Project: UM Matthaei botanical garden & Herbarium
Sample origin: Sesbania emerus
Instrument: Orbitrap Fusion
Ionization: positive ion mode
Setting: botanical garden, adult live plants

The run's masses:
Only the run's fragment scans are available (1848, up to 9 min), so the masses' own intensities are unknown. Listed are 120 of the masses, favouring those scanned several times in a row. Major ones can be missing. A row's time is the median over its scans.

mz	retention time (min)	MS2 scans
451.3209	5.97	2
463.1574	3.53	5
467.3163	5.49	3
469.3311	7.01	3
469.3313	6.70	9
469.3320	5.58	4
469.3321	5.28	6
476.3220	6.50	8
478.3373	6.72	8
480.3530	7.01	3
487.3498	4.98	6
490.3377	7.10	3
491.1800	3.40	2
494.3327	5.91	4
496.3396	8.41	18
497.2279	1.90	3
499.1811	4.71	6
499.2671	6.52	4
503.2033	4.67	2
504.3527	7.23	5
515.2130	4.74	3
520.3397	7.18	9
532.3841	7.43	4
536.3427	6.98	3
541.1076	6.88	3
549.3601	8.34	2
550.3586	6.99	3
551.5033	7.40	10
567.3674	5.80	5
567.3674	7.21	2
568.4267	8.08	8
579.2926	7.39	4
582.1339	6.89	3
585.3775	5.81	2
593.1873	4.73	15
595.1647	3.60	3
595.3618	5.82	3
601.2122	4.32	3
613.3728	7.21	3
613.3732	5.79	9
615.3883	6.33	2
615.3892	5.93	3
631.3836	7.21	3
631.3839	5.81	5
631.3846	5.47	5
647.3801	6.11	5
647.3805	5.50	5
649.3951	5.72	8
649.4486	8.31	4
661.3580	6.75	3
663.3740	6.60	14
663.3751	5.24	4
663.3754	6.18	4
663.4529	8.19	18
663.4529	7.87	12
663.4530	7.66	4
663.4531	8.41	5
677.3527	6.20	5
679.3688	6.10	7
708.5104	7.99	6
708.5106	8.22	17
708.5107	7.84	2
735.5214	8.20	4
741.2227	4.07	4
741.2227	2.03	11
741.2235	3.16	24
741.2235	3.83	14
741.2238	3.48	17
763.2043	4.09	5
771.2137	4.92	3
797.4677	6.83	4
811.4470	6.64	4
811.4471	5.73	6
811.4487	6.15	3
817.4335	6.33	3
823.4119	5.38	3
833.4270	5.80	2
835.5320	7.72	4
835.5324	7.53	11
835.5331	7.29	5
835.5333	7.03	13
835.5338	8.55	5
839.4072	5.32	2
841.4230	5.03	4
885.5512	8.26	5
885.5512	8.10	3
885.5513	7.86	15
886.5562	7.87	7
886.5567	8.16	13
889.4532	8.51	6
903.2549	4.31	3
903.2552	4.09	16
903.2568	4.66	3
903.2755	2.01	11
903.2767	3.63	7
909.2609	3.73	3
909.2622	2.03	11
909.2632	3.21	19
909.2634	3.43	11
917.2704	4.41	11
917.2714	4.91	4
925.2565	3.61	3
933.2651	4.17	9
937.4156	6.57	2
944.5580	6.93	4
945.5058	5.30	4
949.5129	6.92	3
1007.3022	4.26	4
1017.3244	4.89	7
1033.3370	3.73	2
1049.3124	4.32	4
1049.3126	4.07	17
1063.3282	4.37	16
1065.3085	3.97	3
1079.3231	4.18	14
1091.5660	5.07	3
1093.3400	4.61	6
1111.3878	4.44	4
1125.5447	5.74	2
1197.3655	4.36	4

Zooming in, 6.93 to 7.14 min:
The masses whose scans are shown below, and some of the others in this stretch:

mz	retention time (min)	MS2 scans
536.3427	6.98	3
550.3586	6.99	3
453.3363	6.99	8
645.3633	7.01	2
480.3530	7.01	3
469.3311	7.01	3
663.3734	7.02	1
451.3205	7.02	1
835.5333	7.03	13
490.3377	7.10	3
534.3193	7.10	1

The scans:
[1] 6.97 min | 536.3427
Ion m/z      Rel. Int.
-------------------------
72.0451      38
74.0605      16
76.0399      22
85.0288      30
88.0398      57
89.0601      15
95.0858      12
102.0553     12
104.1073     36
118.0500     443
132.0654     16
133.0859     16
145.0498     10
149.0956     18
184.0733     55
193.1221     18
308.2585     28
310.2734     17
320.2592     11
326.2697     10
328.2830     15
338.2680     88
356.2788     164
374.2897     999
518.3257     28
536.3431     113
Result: Likely formula C26H49NO10 ([M+H]+, ion C26H50NO10+). Likely class: Fatty Acyls.
Fragment ions: 88.0398 C3H6NO2+ | 118.0500 C4H8NO3+ | 338.2680 C20H36NO3+ | 356.2788 C20H38NO4+ | 374.2897 C20H40NO5+ | 536.3431 C26H50NO10+ (precursor)

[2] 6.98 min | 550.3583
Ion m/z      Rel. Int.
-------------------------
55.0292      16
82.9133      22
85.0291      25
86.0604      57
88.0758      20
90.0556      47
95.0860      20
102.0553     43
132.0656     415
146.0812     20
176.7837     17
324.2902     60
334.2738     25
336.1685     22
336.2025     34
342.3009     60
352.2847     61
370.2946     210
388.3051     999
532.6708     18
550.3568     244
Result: Likely formula C27H51NO10 ([M+H]+, ion C27H52NO10+).
Fragment ions: 86.0604 C4H8NO+ | 90.0556 C3H8NO2+ | 102.0553 C4H8NO2+ | 132.0656 C5H10NO3+ | 324.2902 C20H38NO2+ | 342.3009 C20H40NO3+ | 352.2847 C21H38NO3+ | 370.2946 C21H40NO4+ | 388.3051 C21H42NO5+ | 550.3568 C27H52NO10+ (precursor)

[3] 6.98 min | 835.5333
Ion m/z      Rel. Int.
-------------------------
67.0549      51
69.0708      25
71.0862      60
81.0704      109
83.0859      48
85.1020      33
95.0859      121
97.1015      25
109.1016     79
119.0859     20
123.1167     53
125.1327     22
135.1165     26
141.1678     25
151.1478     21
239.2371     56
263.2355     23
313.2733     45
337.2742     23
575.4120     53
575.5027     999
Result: Likely formula C43H79O13P ([M+H]+, ion C43H80O13P+). Likely class: Glycerophospholipids.
Fragment ions: 67.0549 C5H7+ | 71.0862 C5H11+ | 81.0704 C6H9+ | 83.0859 C6H11+ | 95.0859 C7H11+ | 109.1016 C8H13+ | 123.1167 C9H15+ | 239.2371 C16H31O+ | 313.2733 C19H37O3+ | 575.5027 C37H67O4+

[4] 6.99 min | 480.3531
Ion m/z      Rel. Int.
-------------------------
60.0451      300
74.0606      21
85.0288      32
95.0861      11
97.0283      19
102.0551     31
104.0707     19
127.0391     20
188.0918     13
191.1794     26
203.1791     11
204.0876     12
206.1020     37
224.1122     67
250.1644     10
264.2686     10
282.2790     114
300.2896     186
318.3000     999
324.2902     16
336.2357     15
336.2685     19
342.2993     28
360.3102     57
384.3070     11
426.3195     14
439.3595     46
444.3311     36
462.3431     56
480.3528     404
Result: Composition C24H50NO8+; not identified further.
Fragment ions: 60.0451 C2H6NO+ | 224.1122 C8H18NO6+ | 282.2790 C18H36NO+ | 300.2896 C18H38NO2+ | 318.3000 C18H40NO3+ | 360.3102 C20H42NO4+ | 462.3431 C24H48NO7+ (H2O lost) | 480.3528 C24H50NO8+ (precursor)

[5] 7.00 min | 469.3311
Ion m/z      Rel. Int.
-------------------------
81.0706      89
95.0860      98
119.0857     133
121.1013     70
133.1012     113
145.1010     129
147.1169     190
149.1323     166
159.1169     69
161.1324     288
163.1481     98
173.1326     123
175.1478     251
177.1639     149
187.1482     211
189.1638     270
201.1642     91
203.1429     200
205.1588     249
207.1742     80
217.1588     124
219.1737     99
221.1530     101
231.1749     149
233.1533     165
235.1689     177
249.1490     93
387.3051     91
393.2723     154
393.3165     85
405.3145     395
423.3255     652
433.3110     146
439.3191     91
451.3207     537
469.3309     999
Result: Composition C30H45O4+; not identified further. Likely class: Prenol lipids.
Fragment ions: 81.0706 C6H9+ | 95.0860 C7H11+ | 119.0857 C9H11+ | 121.1013 C9H13+ | 133.1012 C10H13+ | 145.1010 C11H13+ | 147.1169 C11H15+ | 149.1323 C11H17+ | 159.1169 C12H15+ | 161.1324 C12H17+ | 163.1481 C12H19+ | 173.1326 C13H17+ | 175.1478 C13H19+ | 177.1639 C13H21+ | 187.1482 C14H19+ | 189.1638 C14H21+ | 201.1642 C15H21+ | 203.1429 C14H19O+ | 205.1588 C14H21O+ | 207.1742 C14H23O+ | 217.1588 C15H21O+ | 219.1737 C15H23O+ | 221.1530 C14H21O2+ | 231.1749 C16H23O+ | 233.1533 C15H21O2+ | 235.1689 C15H23O2+ | 249.1490 C15H21O3+ | 387.3051 C29H39+ | 393.3165 C28H41O+ (C2H4O3 lost) | 405.3145 C29H41O+ (CH2O2 + H2O lost) | 423.3255 C29H43O2+ (CH2O2 lost) | 433.3110 C30H41O2+ (2 H2O lost) | 439.3191 C29H43O3+ (CH2O lost) | 451.3207 C30H43O3+ (H2O lost) | 469.3309 C30H45O4+ (precursor)

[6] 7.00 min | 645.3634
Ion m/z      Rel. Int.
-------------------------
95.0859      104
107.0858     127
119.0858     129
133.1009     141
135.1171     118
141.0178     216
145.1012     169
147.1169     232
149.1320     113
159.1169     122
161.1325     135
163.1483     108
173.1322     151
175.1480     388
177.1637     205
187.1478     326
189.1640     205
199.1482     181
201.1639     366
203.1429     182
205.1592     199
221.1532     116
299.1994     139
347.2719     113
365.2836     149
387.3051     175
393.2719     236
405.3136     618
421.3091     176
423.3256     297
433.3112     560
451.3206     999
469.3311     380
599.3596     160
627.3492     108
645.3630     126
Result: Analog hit: 3-O-Galloylarjungenin | CC1(C)CCC2(C(=O)O)CCC3(C)C(=CCC4C5(C)CC(O)C(OC(=O)c6cc(O)c(O)c(O)c6)C(C)(CO)C5CCC43C)C2C1O | [M+H]+ | delta -12.0000 | -C. Formula C36H52O10, [M+H]+. The link is tentative.
Fragment ions: 95.0859 C7H11+ | 107.0858 C8H11+ | 119.0858 C9H11+ | 133.1009 C10H13+ | 135.1171 C10H15+ | 141.0178 C6H5O4+ | 145.1012 C11H13+ | 147.1169 C11H15+ | 149.1320 C11H17+ | 159.1169 C12H15+ | 161.1325 C12H17+ | 163.1483 C12H19+ | 173.1322 C13H17+ | 175.1480 C13H19+ | 177.1637 C13H21+ | 187.1478 C14H19+ | 189.1640 C14H21+ | 199.1482 C15H19+ | 201.1639 C15H21+ | 203.1429 C14H19O+ | 205.1592 C14H21O+ | 221.1532 C14H21O2+ | 387.3051 C29H39+ | 405.3136 C29H41O+ | 421.3091 C29H41O2+ | 423.3256 C29H43O2+ | 433.3112 C30H41O2+ | 451.3206 C30H43O3+ | 469.3311 C30H45O4+ | 645.3630 C36H53O10+ (precursor)

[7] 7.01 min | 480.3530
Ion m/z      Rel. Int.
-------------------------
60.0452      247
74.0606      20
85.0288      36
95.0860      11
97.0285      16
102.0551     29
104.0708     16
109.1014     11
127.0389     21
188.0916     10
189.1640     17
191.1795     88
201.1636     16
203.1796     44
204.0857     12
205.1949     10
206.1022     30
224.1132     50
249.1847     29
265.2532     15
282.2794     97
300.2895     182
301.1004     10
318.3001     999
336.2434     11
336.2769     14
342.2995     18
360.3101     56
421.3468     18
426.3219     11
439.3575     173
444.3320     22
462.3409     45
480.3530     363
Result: A weak lead: HexSPB 18:0;O3, C24H49NO8, [M+H]+.
Fragment ions: 60.0452 C2H6NO+ | 191.1795 C14H23+ | 203.1796 C15H23+ | 224.1132 C8H18NO6+ | 282.2794 C18H36NO+ | 300.2895 C18H38NO2+ | 318.3001 C18H40NO3+ | 360.3101 C20H42NO4+ | 462.3409 C24H48NO7+ (H2O lost) | 480.3530 C24H50NO8+ (precursor)

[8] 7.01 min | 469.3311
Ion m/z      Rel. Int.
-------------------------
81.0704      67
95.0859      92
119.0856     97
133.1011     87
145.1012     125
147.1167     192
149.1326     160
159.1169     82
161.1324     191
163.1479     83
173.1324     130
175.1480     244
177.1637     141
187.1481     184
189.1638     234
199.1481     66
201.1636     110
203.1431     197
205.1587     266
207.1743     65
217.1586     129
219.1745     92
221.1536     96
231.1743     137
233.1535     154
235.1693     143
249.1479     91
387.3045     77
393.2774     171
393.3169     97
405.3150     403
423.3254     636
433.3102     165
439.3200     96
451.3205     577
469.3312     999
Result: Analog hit: Hederagenin | CC1(C)CCC2(C(=O)O)CCC3(C)C(=CCC4C5(C)CCC(O)C(C)(CO)C5CCC43C)C2C1 | [M+H]+ | delta -4.0313 | -H4. Likely C30H44O4, observed as [M+H]+. The link is tentative.
Fragment ions: 81.0704 C6H9+ | 95.0859 C7H11+ | 119.0856 C9H11+ | 133.1011 C10H13+ | 145.1012 C11H13+ | 147.1167 C11H15+ | 149.1326 C11H17+ | 159.1169 C12H15+ | 161.1324 C12H17+ | 163.1479 C12H19+ | 173.1324 C13H17+ | 175.1480 C13H19+ | 177.1637 C13H21+ | 187.1481 C14H19+ | 189.1638 C14H21+ | 199.1481 C15H19+ | 201.1636 C15H21+ | 203.1431 C14H19O+ | 205.1587 C14H21O+ | 207.1743 C14H23O+ | 217.1586 C15H21O+ | 219.1745 C15H23O+ | 387.3045 C29H39+ | 405.3150 C29H41O+ (CH2O2 + H2O lost) | 423.3254 C29H43O2+ (CH2O2 lost) | 433.3102 C30H41O2+ (2 H2O lost) | 451.3205 C30H43O3+ (H2O lost) | 469.3312 C30H45O4+ (precursor)

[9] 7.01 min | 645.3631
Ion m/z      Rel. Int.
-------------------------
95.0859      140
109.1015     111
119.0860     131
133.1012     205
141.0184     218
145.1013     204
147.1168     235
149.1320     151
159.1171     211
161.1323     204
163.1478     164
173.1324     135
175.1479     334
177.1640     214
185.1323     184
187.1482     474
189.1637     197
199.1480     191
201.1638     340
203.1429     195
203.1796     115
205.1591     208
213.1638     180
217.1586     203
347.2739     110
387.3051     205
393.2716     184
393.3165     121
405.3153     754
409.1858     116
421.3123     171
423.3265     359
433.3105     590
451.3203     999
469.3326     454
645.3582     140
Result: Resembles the [M+H]+ spectrum of 3-O-Galloylarjungenin (CC1(C)CCC2(C(=O)O)CCC3(C)C(=CCC4C5(C)CC(O)C(OC(=O)c6cc(O)c(O)c(O)c6)C(C)(CO)C5CCC43C)C2C1O, m/z 657.3633); the precursor differs by -C. Formula C36H52O10, [M+H]+. The formula is firmer than the structure.
Fragment ions: 95.0859 C7H11+ | 109.1015 C8H13+ | 119.0860 C9H11+ | 133.1012 C10H13+ | 141.0184 C6H5O4+ | 145.1013 C11H13+ | 147.1168 C11H15+ | 149.1320 C11H17+ | 159.1171 C12H15+ | 161.1323 C12H17+ | 163.1478 C12H19+ | 173.1324 C13H17+ | 175.1479 C13H19+ | 177.1640 C13H21+ | 185.1323 C14H17+ | 187.1482 C14H19+ | 189.1637 C14H21+ | 199.1480 C15H19+ | 201.1638 C15H21+ | 203.1429 C14H19O+ | 203.1796 C15H23+ | 205.1591 C14H21O+ | 213.1638 C16H21+ | 217.1586 C15H21O+ | 387.3051 C29H39+ | 393.3165 C28H41O+ | 405.3153 C29H41O+ | 423.3265 C29H43O2+ | 433.3105 C30H41O2+ | 451.3203 C30H43O3+ | 469.3326 C30H45O4+ | 645.3582 C36H53O10+ (precursor)

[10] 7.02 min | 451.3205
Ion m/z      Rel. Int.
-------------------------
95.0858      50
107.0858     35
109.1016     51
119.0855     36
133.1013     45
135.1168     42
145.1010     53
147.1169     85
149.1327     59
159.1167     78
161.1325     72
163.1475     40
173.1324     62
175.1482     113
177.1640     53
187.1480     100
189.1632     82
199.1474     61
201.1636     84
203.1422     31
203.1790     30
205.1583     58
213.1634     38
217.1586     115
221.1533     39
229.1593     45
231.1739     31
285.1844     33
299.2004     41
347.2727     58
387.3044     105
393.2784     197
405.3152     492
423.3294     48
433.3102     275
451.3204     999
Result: Comes out with scan 8, and together they fit one molecule, C30H44O4, as [M+H]+ there and [M+H-H2O]+ here. From this scan alone: Level 3: C30H42O3 | [M+H]+ | Dysolenticin B or isomer | CC(C)=CC1C=C(C2CCC3(C)C4=CCC5C(C)(C)C(=O)CCC5(C)C4CCC23C)C(=O)O1. Compound class: Lipids and lipid-like molecules > Prenol lipids.
Fragment ions: 107.0858 C8H11+ | 119.0855 C9H11+ | 133.1013 C10H13+ | 135.1168 C10H15+ | 145.1010 C11H13+ | 147.1169 C11H15+ | 149.1327 C11H17+ | 159.1167 C12H15+ | 161.1325 C12H17+ | 163.1475 C12H19+ | 173.1324 C13H17+ | 175.1482 C13H19+ | 177.1640 C13H21+ | 187.1480 C14H19+ | 189.1632 C14H21+ | 199.1474 C15H19+ | 201.1636 C15H21+ | 203.1790 C15H23+ | 213.1634 C16H21+ | 217.1586 C15H21O+ | 229.1593 C16H21O+ | 231.1739 C16H23O+ | 299.2004 C20H27O2+ | 387.3044 C29H39+ (CH2O2 + H2O lost) | 405.3152 C29H41O+ (CH2O2 lost) | 433.3102 C30H41O2+ (H2O lost) | 451.3204 C30H43O3+ (precursor)

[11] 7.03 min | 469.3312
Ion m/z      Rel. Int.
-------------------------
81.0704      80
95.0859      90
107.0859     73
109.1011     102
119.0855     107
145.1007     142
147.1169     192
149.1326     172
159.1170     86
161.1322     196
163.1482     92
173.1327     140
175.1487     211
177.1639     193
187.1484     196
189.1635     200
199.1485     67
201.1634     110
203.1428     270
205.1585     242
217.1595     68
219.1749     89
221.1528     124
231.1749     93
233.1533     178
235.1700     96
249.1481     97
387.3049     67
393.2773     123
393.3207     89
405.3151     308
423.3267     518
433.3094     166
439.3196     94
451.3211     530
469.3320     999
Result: Composition C30H45O4+; not identified further. Likely class: Prenol lipids.
Fragment ions: 81.0704 C6H9+ | 95.0859 C7H11+ | 107.0859 C8H11+ | 109.1011 C8H13+ | 119.0855 C9H11+ | 145.1007 C11H13+ | 147.1169 C11H15+ | 149.1326 C11H17+ | 159.1170 C12H15+ | 161.1322 C12H17+ | 163.1482 C12H19+ | 173.1327 C13H17+ | 175.1487 C13H19+ | 177.1639 C13H21+ | 187.1484 C14H19+ | 189.1635 C14H21+ | 199.1485 C15H19+ | 201.1634 C15H21+ | 203.1428 C14H19O+ | 205.1585 C14H21O+ | 217.1595 C15H21O+ | 219.1749 C15H23O+ | 221.1528 C14H21O2+ | 231.1749 C16H23O+ | 233.1533 C15H21O2+ | 235.1700 C15H23O2+ | 249.1481 C15H21O3+ | 387.3049 C29H39+ | 393.2773 C27H37O2+ (C3H8O2 lost) | 405.3151 C29H41O+ (CH2O2 + H2O lost) | 423.3267 C29H43O2+ (CH2O2 lost) | 433.3094 C30H41O2+ (2 H2O lost) | 439.3196 C29H43O3+ (CH2O lost) | 451.3211 C30H43O3+ (H2O lost) | 469.3320 C30H45O4+ (precursor)

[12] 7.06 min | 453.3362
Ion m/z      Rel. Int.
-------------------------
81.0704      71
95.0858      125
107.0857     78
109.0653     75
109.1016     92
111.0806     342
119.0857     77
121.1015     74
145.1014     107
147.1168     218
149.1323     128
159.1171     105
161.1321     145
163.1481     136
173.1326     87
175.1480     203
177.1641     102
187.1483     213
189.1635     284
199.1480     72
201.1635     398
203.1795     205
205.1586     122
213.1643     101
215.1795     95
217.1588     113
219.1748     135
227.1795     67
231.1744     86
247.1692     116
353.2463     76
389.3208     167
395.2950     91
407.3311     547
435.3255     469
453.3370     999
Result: Composition C30H45O3+; not identified further. Likely class: Prenol lipids.
Fragment ions: 81.0704 C6H9+ | 95.0858 C7H11+ | 107.0857 C8H11+ | 109.0653 C7H9O+ | 109.1016 C8H13+ | 111.0806 C7H11O+ | 119.0857 C9H11+ | 121.1015 C9H13+ | 145.1014 C11H13+ | 147.1168 C11H15+ | 149.1323 C11H17+ | 159.1171 C12H15+ | 161.1321 C12H17+ | 163.1481 C12H19+ | 173.1326 C13H17+ | 175.1480 C13H19+ | 177.1641 C13H21+ | 187.1483 C14H19+ | 189.1635 C14H21+ | 199.1480 C15H19+ | 201.1635 C15H21+ | 203.1795 C15H23+ | 205.1586 C14H21O+ | 213.1643 C16H21+ | 215.1795 C16H23+ | 217.1588 C15H21O+ | 219.1748 C15H23O+ | 227.1795 C17H23+ | 231.1744 C16H23O+ | 247.1692 C16H23O2+ | 353.2463 C24H33O2+ | 389.3208 C29H41+ (CH2O2 + H2O lost) | 395.2950 C27H39O2+ (C3H6O lost) | 407.3311 C29H43O+ (CH2O2 lost) | 435.3255 C30H43O2+ (H2O lost) | 453.3370 C30H45O3+ (precursor)

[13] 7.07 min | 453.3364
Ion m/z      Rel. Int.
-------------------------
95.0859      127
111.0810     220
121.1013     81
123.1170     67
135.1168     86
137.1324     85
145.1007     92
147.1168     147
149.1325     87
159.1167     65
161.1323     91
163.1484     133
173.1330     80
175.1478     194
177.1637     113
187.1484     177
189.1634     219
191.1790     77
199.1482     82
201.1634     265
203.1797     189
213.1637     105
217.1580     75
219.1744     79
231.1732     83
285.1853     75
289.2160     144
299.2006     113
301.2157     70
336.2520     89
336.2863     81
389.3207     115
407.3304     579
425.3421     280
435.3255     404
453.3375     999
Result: Composition C30H45O3+; not identified further.
Fragment ions: 95.0859 C7H11+ | 111.0810 C7H11O+ | 121.1013 C9H13+ | 123.1170 C9H15+ | 135.1168 C10H15+ | 137.1324 C10H17+ | 145.1007 C11H13+ | 147.1168 C11H15+ | 149.1325 C11H17+ | 159.1167 C12H15+ | 161.1323 C12H17+ | 163.1484 C12H19+ | 173.1330 C13H17+ | 175.1478 C13H19+ | 177.1637 C13H21+ | 187.1484 C14H19+ | 189.1634 C14H21+ | 191.1790 C14H23+ | 199.1482 C15H19+ | 201.1634 C15H21+ | 203.1797 C15H23+ | 213.1637 C16H21+ | 217.1580 C15H21O+ | 219.1744 C15H23O+ | 285.1853 C19H25O2+ | 289.2160 C19H29O2+ | 299.2006 C20H27O2+ | 301.2157 C20H29O2+ | 389.3207 C29H41+ (CH2O2 + H2O lost) | 407.3304 C29H43O+ (CH2O2 lost) | 425.3421 C29H45O2+ (CO lost) | 435.3255 C30H43O2+ (H2O lost) | 453.3375 C30H45O3+ (precursor)

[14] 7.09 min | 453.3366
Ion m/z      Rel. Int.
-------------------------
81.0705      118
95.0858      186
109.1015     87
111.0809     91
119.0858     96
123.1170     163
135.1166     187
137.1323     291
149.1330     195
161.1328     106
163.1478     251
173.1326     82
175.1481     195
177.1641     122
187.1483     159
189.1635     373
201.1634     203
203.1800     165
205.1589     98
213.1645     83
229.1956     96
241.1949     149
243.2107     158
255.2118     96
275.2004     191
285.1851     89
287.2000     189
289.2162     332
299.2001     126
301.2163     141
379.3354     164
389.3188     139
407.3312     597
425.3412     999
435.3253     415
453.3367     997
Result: Composition C30H45O3+; not identified further.
Fragment ions: 81.0705 C6H9+ | 95.0858 C7H11+ | 109.1015 C8H13+ | 111.0809 C7H11O+ | 119.0858 C9H11+ | 123.1170 C9H15+ | 135.1166 C10H15+ | 137.1323 C10H17+ | 149.1330 C11H17+ | 161.1328 C12H17+ | 163.1478 C12H19+ | 173.1326 C13H17+ | 175.1481 C13H19+ | 177.1641 C13H21+ | 187.1483 C14H19+ | 189.1635 C14H21+ | 201.1634 C15H21+ | 203.1800 C15H23+ | 205.1589 C14H21O+ | 213.1645 C16H21+ | 229.1956 C17H25+ | 241.1949 C18H25+ | 243.2107 C18H27+ | 255.2118 C19H27+ | 275.2004 C18H27O2+ | 285.1851 C19H25O2+ | 287.2000 C19H27O2+ | 289.2162 C19H29O2+ | 299.2001 C20H27O2+ | 301.2163 C20H29O2+ | 379.3354 C28H43+ (C2H2O3 lost) | 389.3188 C29H41+ (CH2O2 + H2O lost) | 407.3312 C29H43O+ (CH2O2 lost) | 425.3412 C29H45O2+ (CO lost) | 435.3253 C30H43O2+ (H2O lost) | 453.3367 C30H45O3+ (precursor)

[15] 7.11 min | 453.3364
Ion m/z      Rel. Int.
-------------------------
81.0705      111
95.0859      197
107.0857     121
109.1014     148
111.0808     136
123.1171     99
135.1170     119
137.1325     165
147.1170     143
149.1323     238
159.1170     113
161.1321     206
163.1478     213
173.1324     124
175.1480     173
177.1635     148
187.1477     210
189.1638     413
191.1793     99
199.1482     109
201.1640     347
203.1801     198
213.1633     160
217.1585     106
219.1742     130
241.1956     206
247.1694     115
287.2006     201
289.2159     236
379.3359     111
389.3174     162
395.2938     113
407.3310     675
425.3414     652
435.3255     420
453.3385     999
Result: Composition C30H45O3+; not identified further.
Fragment ions: 81.0705 C6H9+ | 95.0859 C7H11+ | 107.0857 C8H11+ | 109.1014 C8H13+ | 111.0808 C7H11O+ | 123.1171 C9H15+ | 135.1170 C10H15+ | 137.1325 C10H17+ | 147.1170 C11H15+ | 149.1323 C11H17+ | 159.1170 C12H15+ | 161.1321 C12H17+ | 163.1478 C12H19+ | 173.1324 C13H17+ | 175.1480 C13H19+ | 177.1635 C13H21+ | 187.1477 C14H19+ | 189.1638 C14H21+ | 191.1793 C14H23+ | 199.1482 C15H19+ | 201.1640 C15H21+ | 203.1801 C15H23+ | 213.1633 C16H21+ | 217.1585 C15H21O+ | 219.1742 C15H23O+ | 241.1956 C18H25+ | 247.1694 C16H23O2+ | 287.2006 C19H27O2+ | 289.2159 C19H29O2+ | 379.3359 C28H43+ (C2H2O3 lost) | 395.2938 C27H39O2+ (C3H6O lost) | 407.3310 C29H43O+ (CH2O2 lost) | 425.3414 C29H45O2+ (CO lost) | 435.3255 C30H43O2+ (H2O lost) | 453.3385 C30H45O3+ (precursor)

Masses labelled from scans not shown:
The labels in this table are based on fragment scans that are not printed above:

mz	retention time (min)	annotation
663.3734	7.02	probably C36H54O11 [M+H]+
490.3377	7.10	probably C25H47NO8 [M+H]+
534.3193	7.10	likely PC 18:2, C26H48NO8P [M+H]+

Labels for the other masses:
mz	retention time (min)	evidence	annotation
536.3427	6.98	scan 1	probably C26H49NO10 [M+H]+
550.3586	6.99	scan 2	probably C27H51NO10 [M+H]+
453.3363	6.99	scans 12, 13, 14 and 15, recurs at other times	C30H45O3+ (perhaps background, or a peak's tail)
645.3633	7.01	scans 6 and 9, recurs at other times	probably C36H52O10 [M+H]+ (perhaps background, or a peak's tail)
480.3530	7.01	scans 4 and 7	tentatively HexSPB 18:0;O3, C24H49NO8 [M+H]+
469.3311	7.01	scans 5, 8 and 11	probably C30H44O4 [M+H]+
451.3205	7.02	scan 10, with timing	tentatively Dysolenticin B or an isomer, C30H42O3 [M+H]+, though it may just be [M+H-H2O]+ of the molecule that gives 469.3311 (C30H44O4)
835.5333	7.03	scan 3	probably C43H79O13P [M+H]+